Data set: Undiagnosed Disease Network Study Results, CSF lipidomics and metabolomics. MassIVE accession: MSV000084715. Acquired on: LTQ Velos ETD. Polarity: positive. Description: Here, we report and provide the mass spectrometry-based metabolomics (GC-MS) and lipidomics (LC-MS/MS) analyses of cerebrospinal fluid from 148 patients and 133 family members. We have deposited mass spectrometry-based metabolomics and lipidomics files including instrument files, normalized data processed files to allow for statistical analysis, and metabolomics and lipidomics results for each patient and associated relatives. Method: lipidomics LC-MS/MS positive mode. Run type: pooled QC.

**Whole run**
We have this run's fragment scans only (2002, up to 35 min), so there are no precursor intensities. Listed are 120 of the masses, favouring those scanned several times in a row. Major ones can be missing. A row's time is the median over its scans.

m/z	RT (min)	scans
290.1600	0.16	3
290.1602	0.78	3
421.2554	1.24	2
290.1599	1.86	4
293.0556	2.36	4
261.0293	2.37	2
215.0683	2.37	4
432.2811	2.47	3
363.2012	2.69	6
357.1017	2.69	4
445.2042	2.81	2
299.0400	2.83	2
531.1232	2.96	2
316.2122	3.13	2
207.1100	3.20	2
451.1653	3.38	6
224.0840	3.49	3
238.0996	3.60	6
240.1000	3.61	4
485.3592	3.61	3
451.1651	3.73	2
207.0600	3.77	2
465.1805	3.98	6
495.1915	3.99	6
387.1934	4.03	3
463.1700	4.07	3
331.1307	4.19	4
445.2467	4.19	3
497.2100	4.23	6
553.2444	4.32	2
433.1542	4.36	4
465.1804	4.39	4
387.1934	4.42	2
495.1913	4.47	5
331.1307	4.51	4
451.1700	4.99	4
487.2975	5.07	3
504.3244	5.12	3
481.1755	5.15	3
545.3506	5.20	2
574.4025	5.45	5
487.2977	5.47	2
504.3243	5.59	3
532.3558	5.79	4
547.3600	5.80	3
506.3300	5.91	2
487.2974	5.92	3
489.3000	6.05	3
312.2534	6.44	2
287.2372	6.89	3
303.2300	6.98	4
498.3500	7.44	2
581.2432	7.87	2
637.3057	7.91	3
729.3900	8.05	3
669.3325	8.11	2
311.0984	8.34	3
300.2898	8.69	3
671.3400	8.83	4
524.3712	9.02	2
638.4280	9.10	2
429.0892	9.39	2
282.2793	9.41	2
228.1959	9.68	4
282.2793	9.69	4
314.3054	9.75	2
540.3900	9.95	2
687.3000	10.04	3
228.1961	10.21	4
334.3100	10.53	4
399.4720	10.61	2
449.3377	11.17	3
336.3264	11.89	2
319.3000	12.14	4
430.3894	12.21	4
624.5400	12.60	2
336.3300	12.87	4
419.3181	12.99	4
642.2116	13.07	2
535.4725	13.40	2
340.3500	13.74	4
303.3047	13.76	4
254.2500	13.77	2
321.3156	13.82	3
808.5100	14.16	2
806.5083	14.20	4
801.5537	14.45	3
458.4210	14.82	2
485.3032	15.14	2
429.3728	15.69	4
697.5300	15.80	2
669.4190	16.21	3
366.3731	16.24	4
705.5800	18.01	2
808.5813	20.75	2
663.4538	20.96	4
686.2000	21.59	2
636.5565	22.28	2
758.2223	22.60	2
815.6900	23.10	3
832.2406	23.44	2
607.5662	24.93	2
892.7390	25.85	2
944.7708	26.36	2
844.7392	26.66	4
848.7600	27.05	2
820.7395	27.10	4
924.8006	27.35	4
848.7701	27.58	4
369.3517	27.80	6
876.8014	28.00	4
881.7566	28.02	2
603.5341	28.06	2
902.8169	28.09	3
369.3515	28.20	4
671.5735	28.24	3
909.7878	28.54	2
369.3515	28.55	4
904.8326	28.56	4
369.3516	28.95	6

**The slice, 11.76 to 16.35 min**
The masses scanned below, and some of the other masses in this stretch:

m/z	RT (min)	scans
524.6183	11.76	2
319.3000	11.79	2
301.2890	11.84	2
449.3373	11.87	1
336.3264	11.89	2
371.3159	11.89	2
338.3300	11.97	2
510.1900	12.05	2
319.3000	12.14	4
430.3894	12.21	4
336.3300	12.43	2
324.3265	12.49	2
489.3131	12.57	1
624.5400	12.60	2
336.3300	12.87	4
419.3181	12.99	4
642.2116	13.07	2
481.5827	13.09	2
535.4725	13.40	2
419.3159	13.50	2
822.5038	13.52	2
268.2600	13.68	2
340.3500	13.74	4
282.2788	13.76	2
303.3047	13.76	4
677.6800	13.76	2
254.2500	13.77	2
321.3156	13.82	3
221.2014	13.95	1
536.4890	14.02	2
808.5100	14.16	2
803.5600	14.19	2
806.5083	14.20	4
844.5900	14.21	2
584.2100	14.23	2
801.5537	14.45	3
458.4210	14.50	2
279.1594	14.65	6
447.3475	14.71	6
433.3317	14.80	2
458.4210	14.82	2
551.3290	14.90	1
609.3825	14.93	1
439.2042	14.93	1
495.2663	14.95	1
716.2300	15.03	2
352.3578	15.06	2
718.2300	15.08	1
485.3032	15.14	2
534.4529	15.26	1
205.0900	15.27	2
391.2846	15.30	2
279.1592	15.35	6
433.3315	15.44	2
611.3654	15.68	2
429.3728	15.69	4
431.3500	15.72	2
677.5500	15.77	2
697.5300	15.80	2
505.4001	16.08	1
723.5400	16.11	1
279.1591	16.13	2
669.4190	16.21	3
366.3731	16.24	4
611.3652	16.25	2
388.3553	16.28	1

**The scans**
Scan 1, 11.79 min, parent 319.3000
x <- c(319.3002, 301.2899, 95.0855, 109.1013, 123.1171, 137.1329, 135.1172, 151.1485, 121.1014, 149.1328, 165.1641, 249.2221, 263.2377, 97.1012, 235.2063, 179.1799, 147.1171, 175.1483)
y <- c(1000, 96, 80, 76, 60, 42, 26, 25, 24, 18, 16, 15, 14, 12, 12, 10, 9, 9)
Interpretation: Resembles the [M+H-H2O]+ spectrum of FA 18:2 (m/z 263.2369); the precursor differs by +C4H8. 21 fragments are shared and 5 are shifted. Ion formula C22H39O+. Suggests C4H8 more (longer chain). The scaffold is a hypothesis.
Assigned peaks: 95.0855: C7H11+; 97.1012: C7H13+; 109.1013: C8H13+; 121.1014: C9H13+ loss of C13H26O; 123.1171: C9H15+ loss of C13H24O; 135.1172: C10H15+ loss of C12H24O; 137.1329: C10H17+ loss of C12H22O; 147.1171: C11H15+ loss of C11H24O; 149.1328: C11H17+ loss of C11H22O; 151.1485: C11H19+ loss of C11H20O; 165.1641: C12H21+ loss of C10H18O; 175.1483: C13H19+ loss of C9H20O; 179.1799: C13H23+ loss of C9H16O; 235.2063: C16H27O+ loss of C6H12; 263.2377: C18H31O+ loss of C4H8; 301.2899: C22H37+ loss of H2O; 319.3002: C22H39O+ (precursor)

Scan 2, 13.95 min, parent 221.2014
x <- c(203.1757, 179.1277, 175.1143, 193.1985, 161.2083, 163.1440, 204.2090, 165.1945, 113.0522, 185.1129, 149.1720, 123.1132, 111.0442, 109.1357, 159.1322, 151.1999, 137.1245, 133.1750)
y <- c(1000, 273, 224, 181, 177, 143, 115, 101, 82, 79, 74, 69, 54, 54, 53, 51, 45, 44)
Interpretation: Formula: undetermined. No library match.

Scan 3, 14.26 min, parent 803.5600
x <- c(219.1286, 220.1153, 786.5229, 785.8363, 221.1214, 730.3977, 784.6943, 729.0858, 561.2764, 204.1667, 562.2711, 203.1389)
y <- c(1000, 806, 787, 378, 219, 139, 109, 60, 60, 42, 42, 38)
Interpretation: Ion formula probably C48H73N4O6+. What was isolated is the M+2 isotope of that ion.

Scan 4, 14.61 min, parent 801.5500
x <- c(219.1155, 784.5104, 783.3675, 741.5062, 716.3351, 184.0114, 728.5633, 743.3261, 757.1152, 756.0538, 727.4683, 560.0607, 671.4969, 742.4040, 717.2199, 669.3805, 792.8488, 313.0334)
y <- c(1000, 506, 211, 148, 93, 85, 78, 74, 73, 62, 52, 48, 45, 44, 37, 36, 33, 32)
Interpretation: Ion formula probably C48H73N4O6+. This ion alone may not settle the call.

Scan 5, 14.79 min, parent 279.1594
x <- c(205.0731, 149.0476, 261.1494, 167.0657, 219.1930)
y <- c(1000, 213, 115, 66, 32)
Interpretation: Composition C16H23O4+; not identified further. A better scan would help confirm this. Some main peaks are unassigned, so the spectrum may be mixed.

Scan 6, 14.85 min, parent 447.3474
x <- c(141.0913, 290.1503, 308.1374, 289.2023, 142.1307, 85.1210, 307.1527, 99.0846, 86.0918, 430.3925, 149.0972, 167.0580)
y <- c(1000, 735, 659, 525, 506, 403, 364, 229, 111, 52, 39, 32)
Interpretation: Ion formula probably C28H47O4+. Some main peaks are unassigned, so the spectrum may be mixed.

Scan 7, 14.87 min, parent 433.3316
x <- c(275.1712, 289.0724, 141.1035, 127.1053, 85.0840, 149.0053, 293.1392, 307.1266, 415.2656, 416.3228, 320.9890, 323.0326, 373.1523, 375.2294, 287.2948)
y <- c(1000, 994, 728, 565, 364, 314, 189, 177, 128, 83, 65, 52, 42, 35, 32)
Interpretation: Ion formula probably C27H45O4+. A better scan would help confirm this. Some main peaks are unassigned, so the spectrum may be mixed.

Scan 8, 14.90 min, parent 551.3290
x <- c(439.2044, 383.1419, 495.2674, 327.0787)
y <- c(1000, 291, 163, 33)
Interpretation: Tentatively bis(2,4-ditert-butylphenyl) phenyl phosphate, CC(C)(C)c1ccc(OP(=O)(Oc2ccccc2)Oc2ccc(C(C)(C)C)cc2C(C)(C)C)c(C(C)(C)C)c1 (C34H47O4P, [M+H]+). Class: Organic phosphoric acids and derivatives.
Candidates for C34H47O4P [M+H]+, with the chance of each: bis(2,4-ditert-butylphenyl) phenyl phosphate, CC(C)(C)c1ccc(OP(=O)(Oc2ccccc2)Oc2ccc(C(C)(C)C)cc2C(C)(C)C)c(C(C)(C)C)c1 0.55; not listed 0.45
Assigned peaks: 383.1419: C22H24O4P+ loss of C12H24; 439.2044: C26H32O4P+ loss of C8H16; 495.2674: C30H40O4P+ loss of C4H8

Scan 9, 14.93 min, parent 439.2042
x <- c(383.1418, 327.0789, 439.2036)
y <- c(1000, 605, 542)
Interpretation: C26H32O4P+; most likely C26H31O4P as [M+H]+. No structure assigned.
Assigned peaks: 327.0789: C18H16O4P+ loss of C8H16; 383.1418: C22H24O4P+ loss of C4H8; 439.2036: C26H32O4P+ (precursor)

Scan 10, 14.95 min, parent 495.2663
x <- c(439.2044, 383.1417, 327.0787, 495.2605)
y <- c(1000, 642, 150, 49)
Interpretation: Tentatively tris(4-tert-butylphenyl) phosphate, CC(C)(C)c1ccc(OP(=O)(Oc2ccc(C(C)(C)C)cc2)Oc2ccc(C(C)(C)C)cc2)cc1 (C30H39O4P, [M+H]+). Class: Organic phosphoric acids and derivatives.
Candidates for C30H39O4P [M+H]+, with the chance of each: tris(4-tert-butylphenyl) phosphate, CC(C)(C)c1ccc(OP(=O)(Oc2ccc(C(C)(C)C)cc2)Oc2ccc(C(C)(C)C)cc2)cc1 0.53; Tris(tert-butylphenyl) phosphate, CC(C)(C)c1ccccc1OP(=O)(Oc1ccccc1C(C)(C)C)Oc1ccccc1C(C)(C)C 0.09; tris[4-(2-methylpropyl)phenyl] phosphate, CC(C)Cc1ccc(OP(=O)(Oc2ccc(CC(C)C)cc2)Oc2ccc(CC(C)C)cc2)cc1 0.06; not listed 0.32
Assigned peaks: 327.0787: C18H16O4P+ loss of C12H24; 383.1417: C22H24O4P+ loss of C8H16; 439.2044: C26H32O4P+ loss of C4H8

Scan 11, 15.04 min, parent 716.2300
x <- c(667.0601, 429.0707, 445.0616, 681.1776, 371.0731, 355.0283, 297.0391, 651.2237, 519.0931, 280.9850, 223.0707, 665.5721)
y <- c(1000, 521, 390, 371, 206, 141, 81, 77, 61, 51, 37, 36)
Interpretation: Likely siloxane background ion. A better scan would help confirm this.

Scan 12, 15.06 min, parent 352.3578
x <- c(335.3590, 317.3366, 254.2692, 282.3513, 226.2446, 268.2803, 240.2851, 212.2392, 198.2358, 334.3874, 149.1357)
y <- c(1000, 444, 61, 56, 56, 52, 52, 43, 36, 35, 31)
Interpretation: Composition C23H46NO+; not identified further. A better scan would help confirm this. Some main peaks are unassigned, so the spectrum may be mixed.

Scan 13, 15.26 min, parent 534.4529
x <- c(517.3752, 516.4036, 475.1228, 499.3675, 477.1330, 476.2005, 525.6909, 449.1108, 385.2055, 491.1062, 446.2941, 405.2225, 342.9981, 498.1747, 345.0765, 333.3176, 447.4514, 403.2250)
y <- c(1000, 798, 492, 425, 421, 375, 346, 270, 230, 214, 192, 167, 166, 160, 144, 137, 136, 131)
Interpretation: Ion formula probably C33H60NO4+. A better scan would help confirm this. Some main peaks are unassigned, so the spectrum may be mixed.

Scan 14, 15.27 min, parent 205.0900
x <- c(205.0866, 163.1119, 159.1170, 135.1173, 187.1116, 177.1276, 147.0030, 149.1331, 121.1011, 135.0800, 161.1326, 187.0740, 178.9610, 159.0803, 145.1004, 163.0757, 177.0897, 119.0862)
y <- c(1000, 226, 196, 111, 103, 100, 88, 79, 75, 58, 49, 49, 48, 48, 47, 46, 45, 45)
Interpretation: Formula: undetermined. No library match.

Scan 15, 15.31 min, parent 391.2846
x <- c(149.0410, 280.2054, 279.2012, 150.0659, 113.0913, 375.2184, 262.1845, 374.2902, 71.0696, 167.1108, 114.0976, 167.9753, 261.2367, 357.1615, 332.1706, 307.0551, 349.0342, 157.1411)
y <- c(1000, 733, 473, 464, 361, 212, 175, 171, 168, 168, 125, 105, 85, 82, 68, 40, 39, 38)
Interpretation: Ion formula probably C24H39O4+. Some main peaks are unassigned, so the spectrum may be mixed.

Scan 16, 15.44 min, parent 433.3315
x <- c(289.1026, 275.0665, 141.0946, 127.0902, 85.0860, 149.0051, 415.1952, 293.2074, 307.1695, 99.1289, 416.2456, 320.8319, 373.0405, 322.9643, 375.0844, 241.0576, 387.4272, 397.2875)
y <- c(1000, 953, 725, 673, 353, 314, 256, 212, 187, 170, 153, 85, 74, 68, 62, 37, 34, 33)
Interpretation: Ion formula probably C27H45O4+. A better scan would help confirm this. Some main peaks are unassigned, so the spectrum may be mixed.

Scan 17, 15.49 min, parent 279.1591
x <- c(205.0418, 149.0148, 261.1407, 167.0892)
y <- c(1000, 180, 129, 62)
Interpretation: Composition C16H23O4+; not identified further. A better scan would help confirm this. Some main peaks are unassigned, so the spectrum may be mixed.

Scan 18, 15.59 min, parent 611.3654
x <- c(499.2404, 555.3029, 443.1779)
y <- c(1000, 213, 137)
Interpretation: Ion formula probably C40H52O3P+. Class: Benzene and substituted derivatives.
Candidates for C40H51O3P [M+H]+, with the chance of each: CC(C)(C)c1ccc(OP(Oc2ccc(-c3ccccc3)cc2)Oc2ccc(C(C)(C)C)cc2C(C)(C)C)c(C(C)(C)C)c1 (in silico) 0.10; not listed 0.90
Assigned peaks: 443.1779: C28H28O3P+ loss of C12H24; 499.2404: C32H36O3P+ loss of C8H16; 555.3029: C36H44O3P+ loss of C4H8

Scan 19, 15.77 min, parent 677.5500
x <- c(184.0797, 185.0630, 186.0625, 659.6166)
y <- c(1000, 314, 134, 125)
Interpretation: Ion formula probably C37H76N2O6P+. What was isolated is the M+2 isotope of that ion.

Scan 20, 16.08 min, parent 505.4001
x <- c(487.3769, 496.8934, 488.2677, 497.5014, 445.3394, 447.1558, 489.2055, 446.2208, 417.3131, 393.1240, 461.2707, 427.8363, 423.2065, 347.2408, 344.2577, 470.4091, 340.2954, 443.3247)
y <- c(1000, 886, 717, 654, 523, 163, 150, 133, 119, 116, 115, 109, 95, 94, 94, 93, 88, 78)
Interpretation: Ion formula probably C30H53N2O4+. A better scan would help confirm this.

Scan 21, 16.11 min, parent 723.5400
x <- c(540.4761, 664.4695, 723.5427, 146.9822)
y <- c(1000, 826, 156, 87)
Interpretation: Tentatively the lipid SM 34:2;O2 (C39H77N2O6P, [M+Na]+).
Assigned peaks: 146.9822: C2H5NaO4P+; 540.4761: C34H63NNaO2+ loss of C5H14NO4P; 664.4695: C36H68NNaO6P+ loss of C3H9N; 723.5427: C39H77N2NaO6P+ (precursor)

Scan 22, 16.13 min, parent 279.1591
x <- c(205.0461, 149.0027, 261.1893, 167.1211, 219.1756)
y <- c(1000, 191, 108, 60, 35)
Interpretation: Composition C16H23O4+; not identified further. A better scan would help confirm this. Some main peaks are unassigned, so the spectrum may be mixed.

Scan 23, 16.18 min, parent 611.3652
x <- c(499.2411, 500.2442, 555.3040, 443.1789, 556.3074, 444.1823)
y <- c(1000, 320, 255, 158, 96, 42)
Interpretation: Ion formula probably C40H52O3P+. Class: Benzene and substituted derivatives.
Candidates for C40H51O3P [M+H]+, with the chance of each: CC(C)(C)c1ccc(OP(Oc2ccc(-c3ccccc3)cc2)Oc2ccc(C(C)(C)C)cc2C(C)(C)C)c(C(C)(C)C)c1 (in silico) 0.10; not listed 0.90
Assigned peaks: 443.1789: C28H28O3P+ loss of C12H24; 499.2411: C32H36O3P+ loss of C8H16; 555.3040: C36H44O3P+ loss of C4H8

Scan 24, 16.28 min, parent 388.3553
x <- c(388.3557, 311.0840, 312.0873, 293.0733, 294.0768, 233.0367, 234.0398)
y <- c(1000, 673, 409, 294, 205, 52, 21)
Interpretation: Composition C24H47NNaO+; not identified further. This ion alone may not settle the call.

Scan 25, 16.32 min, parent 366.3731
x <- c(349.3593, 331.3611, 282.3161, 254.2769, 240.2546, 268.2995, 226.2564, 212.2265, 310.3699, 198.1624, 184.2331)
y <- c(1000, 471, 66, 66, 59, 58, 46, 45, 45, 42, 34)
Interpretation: Composition C24H48NO+; not identified further. A better scan would help confirm this. Some main peaks are unassigned, so the spectrum may be mixed.

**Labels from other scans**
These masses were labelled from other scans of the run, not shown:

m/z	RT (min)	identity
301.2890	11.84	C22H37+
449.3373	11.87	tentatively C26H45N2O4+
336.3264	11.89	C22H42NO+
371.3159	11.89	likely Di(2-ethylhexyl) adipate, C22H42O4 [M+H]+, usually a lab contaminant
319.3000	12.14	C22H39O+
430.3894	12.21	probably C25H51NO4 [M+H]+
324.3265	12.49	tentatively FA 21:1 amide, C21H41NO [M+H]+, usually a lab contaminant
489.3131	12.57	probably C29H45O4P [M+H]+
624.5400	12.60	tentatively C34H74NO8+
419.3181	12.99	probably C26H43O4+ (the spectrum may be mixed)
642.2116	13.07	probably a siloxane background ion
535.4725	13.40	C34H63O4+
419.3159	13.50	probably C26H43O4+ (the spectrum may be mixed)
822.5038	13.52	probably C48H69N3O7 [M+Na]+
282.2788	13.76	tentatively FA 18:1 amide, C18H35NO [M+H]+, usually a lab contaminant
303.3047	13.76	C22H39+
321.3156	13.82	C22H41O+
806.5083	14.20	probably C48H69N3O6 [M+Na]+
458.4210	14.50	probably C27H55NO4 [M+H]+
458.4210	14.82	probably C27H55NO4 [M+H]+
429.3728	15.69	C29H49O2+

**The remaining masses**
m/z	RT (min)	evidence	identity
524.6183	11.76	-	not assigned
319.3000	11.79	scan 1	C22H39O+
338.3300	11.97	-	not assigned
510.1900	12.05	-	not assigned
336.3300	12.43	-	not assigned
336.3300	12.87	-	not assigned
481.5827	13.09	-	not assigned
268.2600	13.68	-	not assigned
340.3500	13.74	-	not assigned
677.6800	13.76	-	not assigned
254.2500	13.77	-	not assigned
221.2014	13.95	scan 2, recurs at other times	not assigned (perhaps background, or a peak's tail)
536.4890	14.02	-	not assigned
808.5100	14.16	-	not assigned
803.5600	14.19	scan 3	perhaps an isotope peak of C48H73N4O6+
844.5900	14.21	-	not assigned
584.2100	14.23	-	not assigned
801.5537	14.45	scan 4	tentatively C48H73N4O6+
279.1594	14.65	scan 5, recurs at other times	probably C16H23O4+ (the spectrum may be mixed) (perhaps background, or a peak's tail)
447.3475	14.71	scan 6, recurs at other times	tentatively C28H47O4+ (the spectrum may be mixed) (perhaps background, or a peak's tail)
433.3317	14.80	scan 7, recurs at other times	tentatively C27H45O4+ (the spectrum may be mixed) (perhaps background, or a peak's tail)
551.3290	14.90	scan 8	tentatively bis(2,4-ditert-butylphenyl) phenyl phosphate, C34H47O4P [M+H]+, usually a lab contaminant
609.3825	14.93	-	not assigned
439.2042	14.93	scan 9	probably C26H31O4P [M+H]+
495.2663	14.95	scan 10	tentatively tris(4-tert-butylphenyl) phosphate, C30H39O4P [M+H]+, usually a lab contaminant
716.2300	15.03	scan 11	probably a siloxane background ion
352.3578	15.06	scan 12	probably C23H46NO+ (the spectrum may be mixed)
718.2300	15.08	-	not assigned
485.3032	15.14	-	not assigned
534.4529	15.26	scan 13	tentatively C33H60NO4+ (the spectrum may be mixed)
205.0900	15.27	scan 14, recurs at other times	not assigned (perhaps background, or a peak's tail)
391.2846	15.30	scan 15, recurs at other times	tentatively C24H39O4+ (the spectrum may be mixed) (perhaps background, or a peak's tail)
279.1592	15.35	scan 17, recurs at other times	probably C16H23O4+ (the spectrum may be mixed) (perhaps background, or a peak's tail)
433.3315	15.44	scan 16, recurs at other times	tentatively C27H45O4+ (the spectrum may be mixed) (perhaps background, or a peak's tail)
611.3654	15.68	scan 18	tentatively C40H52O3P+
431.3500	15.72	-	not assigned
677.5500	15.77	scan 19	perhaps an isotope peak of C37H76N2O6P+
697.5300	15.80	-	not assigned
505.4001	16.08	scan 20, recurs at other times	tentatively C30H53N2O4+ (perhaps background, or a peak's tail)
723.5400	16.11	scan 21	tentatively SM 34:2;O2, C39H77N2O6P [M+Na]+
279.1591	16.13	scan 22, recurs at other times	probably C16H23O4+ (the spectrum may be mixed) (perhaps background, or a peak's tail)
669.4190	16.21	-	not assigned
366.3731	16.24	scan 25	probably C24H48NO+ (the spectrum may be mixed)
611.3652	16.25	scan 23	tentatively C40H52O3P+
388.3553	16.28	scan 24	probably C24H47NNaO+